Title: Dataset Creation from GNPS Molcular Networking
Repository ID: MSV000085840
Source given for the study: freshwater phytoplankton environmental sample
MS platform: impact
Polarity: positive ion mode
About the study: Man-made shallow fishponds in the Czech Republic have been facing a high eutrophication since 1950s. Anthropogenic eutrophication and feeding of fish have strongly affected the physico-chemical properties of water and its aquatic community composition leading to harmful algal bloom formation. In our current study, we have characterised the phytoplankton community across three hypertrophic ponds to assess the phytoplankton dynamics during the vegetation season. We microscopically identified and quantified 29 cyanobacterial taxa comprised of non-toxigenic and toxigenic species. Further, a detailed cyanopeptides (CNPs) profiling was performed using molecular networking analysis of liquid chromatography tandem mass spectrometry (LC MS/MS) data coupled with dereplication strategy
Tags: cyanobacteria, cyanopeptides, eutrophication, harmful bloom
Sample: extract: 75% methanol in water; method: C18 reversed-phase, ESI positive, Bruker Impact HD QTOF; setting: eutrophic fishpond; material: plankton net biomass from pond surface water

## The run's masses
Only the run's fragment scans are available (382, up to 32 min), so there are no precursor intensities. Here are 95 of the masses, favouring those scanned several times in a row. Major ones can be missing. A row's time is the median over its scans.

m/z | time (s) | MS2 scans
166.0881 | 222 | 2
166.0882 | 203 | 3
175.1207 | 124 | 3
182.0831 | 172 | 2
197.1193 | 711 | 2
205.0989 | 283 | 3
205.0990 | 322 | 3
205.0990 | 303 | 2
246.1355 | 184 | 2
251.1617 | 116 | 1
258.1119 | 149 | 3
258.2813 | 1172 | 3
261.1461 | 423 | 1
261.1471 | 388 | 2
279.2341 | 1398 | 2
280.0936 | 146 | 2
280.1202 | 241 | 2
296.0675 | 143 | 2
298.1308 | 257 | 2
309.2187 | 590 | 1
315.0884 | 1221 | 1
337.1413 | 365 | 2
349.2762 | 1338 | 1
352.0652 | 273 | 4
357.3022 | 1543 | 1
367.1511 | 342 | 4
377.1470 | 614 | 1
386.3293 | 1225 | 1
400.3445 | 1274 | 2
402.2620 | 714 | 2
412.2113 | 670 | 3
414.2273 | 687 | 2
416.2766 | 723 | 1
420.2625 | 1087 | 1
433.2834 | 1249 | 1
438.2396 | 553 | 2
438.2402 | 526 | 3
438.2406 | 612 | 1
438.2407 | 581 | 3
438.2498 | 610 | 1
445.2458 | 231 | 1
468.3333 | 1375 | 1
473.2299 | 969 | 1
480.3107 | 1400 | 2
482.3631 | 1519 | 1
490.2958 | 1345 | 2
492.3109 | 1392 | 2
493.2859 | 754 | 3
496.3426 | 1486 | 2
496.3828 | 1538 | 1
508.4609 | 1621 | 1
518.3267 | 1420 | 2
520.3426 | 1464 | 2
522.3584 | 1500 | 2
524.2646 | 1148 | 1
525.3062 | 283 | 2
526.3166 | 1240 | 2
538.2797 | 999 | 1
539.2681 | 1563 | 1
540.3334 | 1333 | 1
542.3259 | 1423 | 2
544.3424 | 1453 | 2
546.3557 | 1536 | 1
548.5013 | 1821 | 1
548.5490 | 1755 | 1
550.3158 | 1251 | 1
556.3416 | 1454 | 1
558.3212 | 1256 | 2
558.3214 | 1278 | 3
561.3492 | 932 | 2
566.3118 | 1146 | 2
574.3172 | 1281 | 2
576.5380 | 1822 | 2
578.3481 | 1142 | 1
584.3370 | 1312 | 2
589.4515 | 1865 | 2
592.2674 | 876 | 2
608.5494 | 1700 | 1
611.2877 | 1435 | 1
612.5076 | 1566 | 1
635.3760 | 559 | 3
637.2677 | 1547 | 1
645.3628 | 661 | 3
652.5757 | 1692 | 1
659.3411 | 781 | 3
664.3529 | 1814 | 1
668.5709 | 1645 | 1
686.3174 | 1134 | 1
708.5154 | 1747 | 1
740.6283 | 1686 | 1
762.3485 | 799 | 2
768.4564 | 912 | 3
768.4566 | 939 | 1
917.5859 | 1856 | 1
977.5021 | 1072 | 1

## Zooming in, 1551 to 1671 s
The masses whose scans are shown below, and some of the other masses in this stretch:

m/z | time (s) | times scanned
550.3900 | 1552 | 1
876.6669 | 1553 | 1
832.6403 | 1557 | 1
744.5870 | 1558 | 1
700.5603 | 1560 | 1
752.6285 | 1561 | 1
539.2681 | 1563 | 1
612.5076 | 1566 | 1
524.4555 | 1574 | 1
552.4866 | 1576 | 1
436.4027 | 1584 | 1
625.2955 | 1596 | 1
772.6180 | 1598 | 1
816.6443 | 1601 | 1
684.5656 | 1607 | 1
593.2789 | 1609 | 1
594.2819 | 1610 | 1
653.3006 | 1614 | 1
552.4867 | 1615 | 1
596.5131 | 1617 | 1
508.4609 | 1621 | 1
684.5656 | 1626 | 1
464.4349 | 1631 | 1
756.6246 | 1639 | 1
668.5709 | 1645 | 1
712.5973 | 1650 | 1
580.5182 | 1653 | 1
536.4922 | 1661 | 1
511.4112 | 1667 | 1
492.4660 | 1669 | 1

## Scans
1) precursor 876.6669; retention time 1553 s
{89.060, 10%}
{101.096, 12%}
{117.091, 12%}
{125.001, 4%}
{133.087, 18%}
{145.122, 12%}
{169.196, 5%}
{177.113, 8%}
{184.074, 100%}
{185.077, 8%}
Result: Low-mass fragments fit 133.087 C6H13O3+, 101.096 C6H13O+, 89.060 C4H9O2+.

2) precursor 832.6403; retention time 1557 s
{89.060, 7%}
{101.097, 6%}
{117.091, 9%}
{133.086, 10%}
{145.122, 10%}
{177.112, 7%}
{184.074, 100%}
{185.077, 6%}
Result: Low-mass fragments fit 133.086 C6H13O3+, 117.091 C6H13O2+, 101.097 C6H13O+, 89.060 C4H9O2+.

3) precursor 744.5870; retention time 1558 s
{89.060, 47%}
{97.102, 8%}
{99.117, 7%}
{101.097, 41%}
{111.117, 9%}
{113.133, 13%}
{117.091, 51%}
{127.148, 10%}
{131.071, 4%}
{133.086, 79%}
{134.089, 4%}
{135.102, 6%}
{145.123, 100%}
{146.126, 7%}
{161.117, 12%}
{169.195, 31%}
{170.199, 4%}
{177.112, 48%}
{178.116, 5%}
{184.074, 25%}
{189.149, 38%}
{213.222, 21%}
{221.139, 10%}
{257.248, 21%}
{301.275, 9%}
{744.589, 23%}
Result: Tentatively CCCCCCCCCCCCOCCOCCOCCOCCOCCOCCOCCOCCOCCOCCOCCOCCCC or a related isomer (C38H78O12, [M+NH4]+). Likely class: Organooxygen compounds.
Fragment ions: m/z 744.589 C38H82NO12+ precursor; m/z 301.275 C18H37O3+; m/z 257.248 C16H33O2+; m/z 221.139 C10H21O5+; m/z 213.222 C14H29O+; m/z 189.149 C10H21O3+; m/z 177.112 C8H17O4+; m/z 169.195 C12H25+; m/z 161.117 C8H17O3+; m/z 145.123 C8H17O2+; m/z 135.102 C6H15O3+; m/z 133.086 C6H13O3+; m/z 131.071 C6H11O3+; m/z 127.148 C9H19+; m/z 117.091 C6H13O2+; m/z 113.133 C8H17+; m/z 111.117 C8H15+; m/z 101.097 C6H13O+; m/z 99.117 C7H15+; m/z 97.102 C7H13+; m/z 89.060 C4H9O2+

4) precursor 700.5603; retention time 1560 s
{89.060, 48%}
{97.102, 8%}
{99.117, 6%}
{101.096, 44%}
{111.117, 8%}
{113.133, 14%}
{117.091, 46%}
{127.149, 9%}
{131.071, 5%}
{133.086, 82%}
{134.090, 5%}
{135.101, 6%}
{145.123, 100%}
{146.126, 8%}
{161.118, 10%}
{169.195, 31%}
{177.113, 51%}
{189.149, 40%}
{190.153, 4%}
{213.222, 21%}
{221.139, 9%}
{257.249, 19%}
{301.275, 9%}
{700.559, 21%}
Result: Tentatively CCCCCCCCCCCCOCCOCCOCCOCCOCCOCCOCCOCCOCCOCCOCCCC or a related isomer (C36H74O11, [M+NH4]+). Likely class: Organooxygen compounds.
Fragment ions: m/z 700.559 C36H78NO11+ precursor; m/z 301.275 C18H37O3+; m/z 257.249 C16H33O2+; m/z 221.139 C10H21O5+; m/z 213.222 C14H29O+; m/z 189.149 C10H21O3+; m/z 177.113 C8H17O4+; m/z 169.195 C12H25+; m/z 161.118 C8H17O3+; m/z 145.123 C8H17O2+; m/z 135.101 C6H15O3+; m/z 133.086 C6H13O3+; m/z 131.071 C6H11O3+; m/z 127.149 C9H19+; m/z 117.091 C6H13O2+; m/z 113.133 C8H17+; m/z 111.117 C8H15+; m/z 101.096 C6H13O+; m/z 99.117 C7H15+; m/z 97.102 C7H13+; m/z 89.060 C4H9O2+

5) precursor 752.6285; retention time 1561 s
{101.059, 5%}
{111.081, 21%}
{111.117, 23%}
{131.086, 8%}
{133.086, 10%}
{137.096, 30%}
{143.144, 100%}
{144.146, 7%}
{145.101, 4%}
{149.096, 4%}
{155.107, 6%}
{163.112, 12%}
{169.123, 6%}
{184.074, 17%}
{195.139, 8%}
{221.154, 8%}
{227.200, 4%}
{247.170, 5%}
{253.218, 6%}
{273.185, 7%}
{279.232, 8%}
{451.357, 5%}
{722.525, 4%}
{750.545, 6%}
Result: Low-mass fragments fit 169.123 C10H17O2+, 143.144 C9H19O+, 137.096 C9H13O+, 133.086 C6H13O3+, 131.086 C10H11+, 111.117 C8H15+, 111.081 C7H11O+.

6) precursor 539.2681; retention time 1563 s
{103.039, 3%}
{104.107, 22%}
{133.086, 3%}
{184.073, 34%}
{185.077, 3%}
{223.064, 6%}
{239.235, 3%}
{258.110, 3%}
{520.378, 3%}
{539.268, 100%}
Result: Low-mass fragments fit 133.086 C6H13O3+, 104.107 C5H14NO+, 103.039 C4H7O3+.

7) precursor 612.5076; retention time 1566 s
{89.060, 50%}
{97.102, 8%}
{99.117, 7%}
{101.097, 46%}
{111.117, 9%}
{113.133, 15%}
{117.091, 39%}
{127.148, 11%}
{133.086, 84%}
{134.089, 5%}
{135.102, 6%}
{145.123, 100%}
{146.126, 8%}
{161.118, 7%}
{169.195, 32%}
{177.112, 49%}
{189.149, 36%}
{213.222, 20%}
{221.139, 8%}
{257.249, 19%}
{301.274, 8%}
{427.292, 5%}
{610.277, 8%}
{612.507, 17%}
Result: Tentatively CCCCCCCCCCCCOCCOCCOCCOCCOCCOCCOCCOCCOCCCC or a related isomer (C32H66O9, [M+NH4]+). Likely class: Organooxygen compounds.
Fragment ions: m/z 612.507 C32H70NO9+ precursor; m/z 427.292 C20H43O9+; m/z 301.274 C18H37O3+; m/z 257.249 C16H33O2+; m/z 213.222 C14H29O+; m/z 189.149 C10H21O3+; m/z 169.195 C12H25+; m/z 161.118 C8H17O3+; m/z 145.123 C8H17O2+; m/z 135.102 C6H15O3+; m/z 127.148 C9H19+; m/z 117.091 C6H13O2+; m/z 113.133 C8H17+; m/z 111.117 C8H15+; m/z 101.097 C6H13O+; m/z 99.117 C7H15+; m/z 97.102 C7H13+

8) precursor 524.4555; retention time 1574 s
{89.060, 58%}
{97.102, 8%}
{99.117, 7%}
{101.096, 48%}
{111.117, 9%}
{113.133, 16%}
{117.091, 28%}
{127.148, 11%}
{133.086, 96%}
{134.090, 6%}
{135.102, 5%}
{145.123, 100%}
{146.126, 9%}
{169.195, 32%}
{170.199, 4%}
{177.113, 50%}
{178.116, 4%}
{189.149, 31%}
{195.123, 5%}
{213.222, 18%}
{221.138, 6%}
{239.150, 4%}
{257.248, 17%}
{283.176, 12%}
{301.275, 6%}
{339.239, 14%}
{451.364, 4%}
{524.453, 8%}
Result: Tentatively CCCCCCCCCCCCOCCOCCOCCOCCOCCOCCOCCCC or a related isomer (C28H58O7, [M+NH4]+). Likely class: Organooxygen compounds.
Fragment ions: m/z 524.453 C28H62NO7+ precursor; m/z 451.364 C24H51O7+; m/z 339.239 C16H35O7+; m/z 283.176 C12H27O7+; m/z 257.248 C16H33O2+; m/z 239.150 C10H23O6+; m/z 213.222 C14H29O+; m/z 195.123 C8H19O5+; m/z 189.149 C10H21O3+; m/z 169.195 C12H25+; m/z 145.123 C8H17O2+; m/z 135.102 C6H15O3+; m/z 127.148 C9H19+; m/z 117.091 C6H13O2+; m/z 113.133 C8H17+; m/z 111.117 C8H15+; m/z 101.096 C6H13O+; m/z 99.117 C7H15+; m/z 97.102 C7H13+

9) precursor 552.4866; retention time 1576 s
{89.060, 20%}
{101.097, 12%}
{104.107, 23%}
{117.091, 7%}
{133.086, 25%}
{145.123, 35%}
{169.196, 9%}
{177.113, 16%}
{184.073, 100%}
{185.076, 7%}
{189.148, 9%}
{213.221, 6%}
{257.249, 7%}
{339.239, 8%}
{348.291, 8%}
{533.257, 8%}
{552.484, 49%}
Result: Low-mass fragments fit 169.196 C12H25+, 145.123 C8H17O2+, 133.086 C6H13O3+, 104.107 C5H14NO+, 101.097 C6H13O+, 89.060 C4H9O2+.

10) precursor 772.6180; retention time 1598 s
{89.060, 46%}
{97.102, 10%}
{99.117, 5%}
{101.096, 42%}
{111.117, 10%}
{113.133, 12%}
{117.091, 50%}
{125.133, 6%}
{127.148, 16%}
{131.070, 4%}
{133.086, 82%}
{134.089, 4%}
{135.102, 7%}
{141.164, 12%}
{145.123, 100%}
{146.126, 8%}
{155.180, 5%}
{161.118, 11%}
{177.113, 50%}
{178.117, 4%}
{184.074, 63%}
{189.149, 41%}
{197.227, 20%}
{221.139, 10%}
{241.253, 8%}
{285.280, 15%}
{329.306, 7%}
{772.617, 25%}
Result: Low-mass fragments fit 161.118 C8H17O3+, 155.180 C11H23+, 145.123 C8H17O2+, 141.164 C10H21+, 135.102 C6H15O3+, 133.086 C6H13O3+, 127.148 C9H19+, 125.133 C9H17+, 117.091 C6H13O2+, 113.133 C8H17+, 111.117 C8H15+, 101.096 C6H13O+, 97.102 C7H13+, 89.060 C4H9O2+.

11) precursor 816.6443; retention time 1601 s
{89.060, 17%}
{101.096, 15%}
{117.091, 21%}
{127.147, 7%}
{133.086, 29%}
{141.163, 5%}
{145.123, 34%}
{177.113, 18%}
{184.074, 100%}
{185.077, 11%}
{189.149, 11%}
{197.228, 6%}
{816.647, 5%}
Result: Low-mass fragments fit 145.123 C8H17O2+, 141.163 C10H21+, 117.091 C6H13O2+, 101.096 C6H13O+, 89.060 C4H9O2+.

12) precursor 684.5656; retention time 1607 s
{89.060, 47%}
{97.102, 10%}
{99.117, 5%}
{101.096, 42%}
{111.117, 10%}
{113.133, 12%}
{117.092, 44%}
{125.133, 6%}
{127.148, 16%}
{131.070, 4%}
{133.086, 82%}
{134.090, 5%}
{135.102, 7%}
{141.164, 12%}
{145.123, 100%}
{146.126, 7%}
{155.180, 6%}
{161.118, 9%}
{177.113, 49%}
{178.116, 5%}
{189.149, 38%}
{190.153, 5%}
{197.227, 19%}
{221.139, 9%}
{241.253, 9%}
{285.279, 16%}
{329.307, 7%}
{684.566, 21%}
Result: Tentative composition C36H78NO10+. The call may need more than this one scan.
Ranked candidates for C36H74O10 [M+NH4]+: CCCCCCCCCCCCCCCCCCOCCOCCOCCOCCOCCOCCOCCOCCOCCO: 0.22; none of these: 0.78
Fragment ions: m/z 684.566 C36H78NO10+ precursor; m/z 329.307 C20H41O3+; m/z 285.279 C18H37O2+; m/z 241.253 C16H33O+; m/z 197.227 C14H29+; m/z 189.149 C10H21O3+; m/z 161.118 C8H17O3+; m/z 155.180 C11H23+; m/z 145.123 C8H17O2+; m/z 141.164 C10H21+; m/z 135.102 C6H15O3+; m/z 131.070 C6H11O3+; m/z 127.148 C9H19+; m/z 125.133 C9H17+; m/z 117.092 C6H13O2+; m/z 113.133 C8H17+; m/z 111.117 C8H15+; m/z 101.096 C6H13O+; m/z 99.117 C7H15+; m/z 97.102 C7H13+

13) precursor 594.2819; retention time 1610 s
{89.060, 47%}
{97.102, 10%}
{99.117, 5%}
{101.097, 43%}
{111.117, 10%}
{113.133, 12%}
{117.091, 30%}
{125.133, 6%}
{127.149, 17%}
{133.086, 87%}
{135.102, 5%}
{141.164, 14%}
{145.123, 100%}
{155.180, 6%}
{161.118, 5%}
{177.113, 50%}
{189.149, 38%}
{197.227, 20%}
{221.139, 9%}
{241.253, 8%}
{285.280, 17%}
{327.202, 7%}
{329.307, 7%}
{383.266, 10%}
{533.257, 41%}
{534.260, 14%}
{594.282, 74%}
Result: Candidate ion formulas, none certain: C26H44NO14+, score 0.38. Low-mass fragments fit 155.180 C11H23+, 145.123 C8H17O2+, 141.164 C10H21+, 135.102 C6H15O3+, 133.086 C6H13O3+, 127.149 C9H19+, 125.133 C9H17+, 117.091 C6H13O2+, 113.133 C8H17+, 111.117 C8H15+, 101.097 C6H13O+, 97.102 C7H13+, 89.060 C4H9O2+.

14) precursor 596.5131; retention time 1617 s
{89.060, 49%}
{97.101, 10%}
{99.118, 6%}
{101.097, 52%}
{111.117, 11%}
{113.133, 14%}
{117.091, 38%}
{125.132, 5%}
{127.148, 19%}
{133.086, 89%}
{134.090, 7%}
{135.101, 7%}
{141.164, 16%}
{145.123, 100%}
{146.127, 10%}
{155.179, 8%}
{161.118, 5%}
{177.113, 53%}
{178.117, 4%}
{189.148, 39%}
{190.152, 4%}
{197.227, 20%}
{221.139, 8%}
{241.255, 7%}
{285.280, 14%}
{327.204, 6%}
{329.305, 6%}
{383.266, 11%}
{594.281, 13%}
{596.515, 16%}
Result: Likely formula C32H66O8 ([M+NH4]+, ion C32H70NO8+). Likely class: Organooxygen compounds.
Ranked candidates for C32H66O8 [M+NH4]+: CCCCCCCCCCCCCCCCCCOCCOCCOCCOCCOCCOCCOCCO: 0.44; CCCCCCCCCCOCCOCCOCCOCCOCCOCCOCCOCCCCCCCC: 0.08; none of these: 0.48
Fragment ions: m/z 596.515 C32H70NO8+ precursor; m/z 383.266 C18H39O8+; m/z 285.280 C18H37O2+; m/z 197.227 C14H29+; m/z 189.148 C10H21O3+; m/z 161.118 C8H17O3+; m/z 155.179 C11H23+; m/z 145.123 C8H17O2+; m/z 141.164 C10H21+; m/z 135.101 C6H15O3+; m/z 127.148 C9H19+; m/z 125.132 C9H17+; m/z 117.091 C6H13O2+; m/z 113.133 C8H17+; m/z 111.117 C8H15+; m/z 101.097 C6H13O+; m/z 99.118 C7H15+; m/z 97.101 C7H13+

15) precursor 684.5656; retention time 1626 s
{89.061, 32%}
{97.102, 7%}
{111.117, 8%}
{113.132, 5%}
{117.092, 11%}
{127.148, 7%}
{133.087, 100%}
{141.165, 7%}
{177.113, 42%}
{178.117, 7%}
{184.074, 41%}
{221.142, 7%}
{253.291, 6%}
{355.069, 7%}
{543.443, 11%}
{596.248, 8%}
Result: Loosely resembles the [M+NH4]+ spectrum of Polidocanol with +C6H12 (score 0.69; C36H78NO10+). Low-mass fragments fit 141.165 C10H21+, 133.087 C6H13O3+, 127.148 C9H19+, 117.092 C6H13O2+, 113.132 C8H17+, 111.117 C8H15+.

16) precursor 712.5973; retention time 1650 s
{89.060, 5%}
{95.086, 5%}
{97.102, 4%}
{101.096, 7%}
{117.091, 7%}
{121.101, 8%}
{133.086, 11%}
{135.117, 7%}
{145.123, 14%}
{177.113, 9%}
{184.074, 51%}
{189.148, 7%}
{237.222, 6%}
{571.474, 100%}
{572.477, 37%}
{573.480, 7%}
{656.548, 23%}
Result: Low-mass fragments fit 145.123 C8H17O2+, 135.117 C10H15+, 121.101 C9H13+, 101.096 C6H13O+, 89.060 C4H9O2+.

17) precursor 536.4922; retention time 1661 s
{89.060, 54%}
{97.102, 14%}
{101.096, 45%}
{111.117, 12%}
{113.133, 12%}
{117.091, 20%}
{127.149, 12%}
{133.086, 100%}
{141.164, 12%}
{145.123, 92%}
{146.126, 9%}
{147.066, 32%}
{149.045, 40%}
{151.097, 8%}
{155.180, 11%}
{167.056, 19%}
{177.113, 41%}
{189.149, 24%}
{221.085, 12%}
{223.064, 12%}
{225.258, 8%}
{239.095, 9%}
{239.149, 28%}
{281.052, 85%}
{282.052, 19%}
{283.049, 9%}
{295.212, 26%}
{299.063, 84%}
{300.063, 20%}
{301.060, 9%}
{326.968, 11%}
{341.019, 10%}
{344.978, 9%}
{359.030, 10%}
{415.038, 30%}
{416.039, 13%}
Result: Low-mass fragments fit 155.180 C11H23+, 145.123 C8H17O2+, 141.164 C10H21+, 133.086 C6H13O3+, 127.149 C9H19+, 117.091 C6H13O2+, 113.133 C8H17+, 111.117 C8H15+, 101.096 C6H13O+, 97.102 C7H13+, 89.060 C4H9O2+.

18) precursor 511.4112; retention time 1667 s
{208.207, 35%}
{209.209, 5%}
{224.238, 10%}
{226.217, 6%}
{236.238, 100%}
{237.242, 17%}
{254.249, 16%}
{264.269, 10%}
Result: Candidate ion formulas, none certain: C29H55N2O5+, score 0.14.

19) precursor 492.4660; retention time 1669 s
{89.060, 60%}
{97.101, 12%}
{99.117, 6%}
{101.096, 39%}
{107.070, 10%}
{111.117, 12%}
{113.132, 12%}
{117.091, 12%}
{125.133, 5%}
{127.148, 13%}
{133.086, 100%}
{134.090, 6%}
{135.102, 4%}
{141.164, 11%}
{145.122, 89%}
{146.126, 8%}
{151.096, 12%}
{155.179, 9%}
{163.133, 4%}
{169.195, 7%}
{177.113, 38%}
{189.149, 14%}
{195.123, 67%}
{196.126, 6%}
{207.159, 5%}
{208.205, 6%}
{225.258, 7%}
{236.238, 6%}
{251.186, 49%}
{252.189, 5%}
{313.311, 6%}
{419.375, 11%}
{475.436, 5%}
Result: Low-mass fragments fit 169.195 C12H25+, 155.179 C11H23+, 145.122 C8H17O2+, 141.164 C10H21+, 133.086 C6H13O3+, 127.148 C9H19+, 125.133 C9H17+, 117.091 C6H13O2+, 113.132 C8H17+, 111.117 C8H15+, 107.070 C4H11O3+, 101.096 C6H13O+, 99.117 C7H15+, 97.101 C7H13+, 89.060 C4H9O2+.

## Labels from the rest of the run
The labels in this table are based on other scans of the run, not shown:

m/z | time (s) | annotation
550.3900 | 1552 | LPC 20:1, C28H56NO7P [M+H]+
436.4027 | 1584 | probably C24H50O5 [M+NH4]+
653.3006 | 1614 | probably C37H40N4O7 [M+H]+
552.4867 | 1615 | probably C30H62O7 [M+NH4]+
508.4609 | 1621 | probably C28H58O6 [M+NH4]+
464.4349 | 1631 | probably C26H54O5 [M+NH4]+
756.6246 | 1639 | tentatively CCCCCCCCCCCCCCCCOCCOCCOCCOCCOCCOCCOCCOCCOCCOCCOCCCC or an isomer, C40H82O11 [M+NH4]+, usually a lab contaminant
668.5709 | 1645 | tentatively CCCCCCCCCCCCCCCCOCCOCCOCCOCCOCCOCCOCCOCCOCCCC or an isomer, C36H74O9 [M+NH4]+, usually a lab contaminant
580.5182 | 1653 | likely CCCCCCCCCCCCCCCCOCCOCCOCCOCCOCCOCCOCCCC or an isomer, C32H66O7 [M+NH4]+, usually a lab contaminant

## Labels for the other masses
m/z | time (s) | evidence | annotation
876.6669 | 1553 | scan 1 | unknown
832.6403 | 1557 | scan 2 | unknown
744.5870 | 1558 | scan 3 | tentatively CCCCCCCCCCCCOCCOCCOCCOCCOCCOCCOCCOCCOCCOCCOCCOCCCC or an isomer, C38H78O12 [M+NH4]+, usually a lab contaminant
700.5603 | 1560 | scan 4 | tentatively CCCCCCCCCCCCOCCOCCOCCOCCOCCOCCOCCOCCOCCOCCOCCCC or an isomer, C36H74O11 [M+NH4]+, usually a lab contaminant
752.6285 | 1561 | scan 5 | unknown
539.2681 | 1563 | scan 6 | unknown
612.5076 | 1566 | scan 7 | tentatively CCCCCCCCCCCCOCCOCCOCCOCCOCCOCCOCCOCCOCCCC or an isomer, C32H66O9 [M+NH4]+, usually a lab contaminant
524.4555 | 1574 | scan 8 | tentatively CCCCCCCCCCCCOCCOCCOCCOCCOCCOCCOCCCC or an isomer, C28H58O7 [M+NH4]+, usually a lab contaminant
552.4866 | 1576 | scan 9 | unknown
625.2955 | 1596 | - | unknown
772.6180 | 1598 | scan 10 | unknown
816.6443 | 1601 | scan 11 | unknown
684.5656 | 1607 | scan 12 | tentatively C36H78NO10+
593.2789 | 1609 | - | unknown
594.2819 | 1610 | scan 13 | unknown
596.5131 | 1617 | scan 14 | probably C32H66O8 [M+NH4]+
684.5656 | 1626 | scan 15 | unknown
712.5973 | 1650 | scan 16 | unknown
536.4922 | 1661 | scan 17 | unknown
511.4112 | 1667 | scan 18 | unknown
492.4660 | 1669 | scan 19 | unknown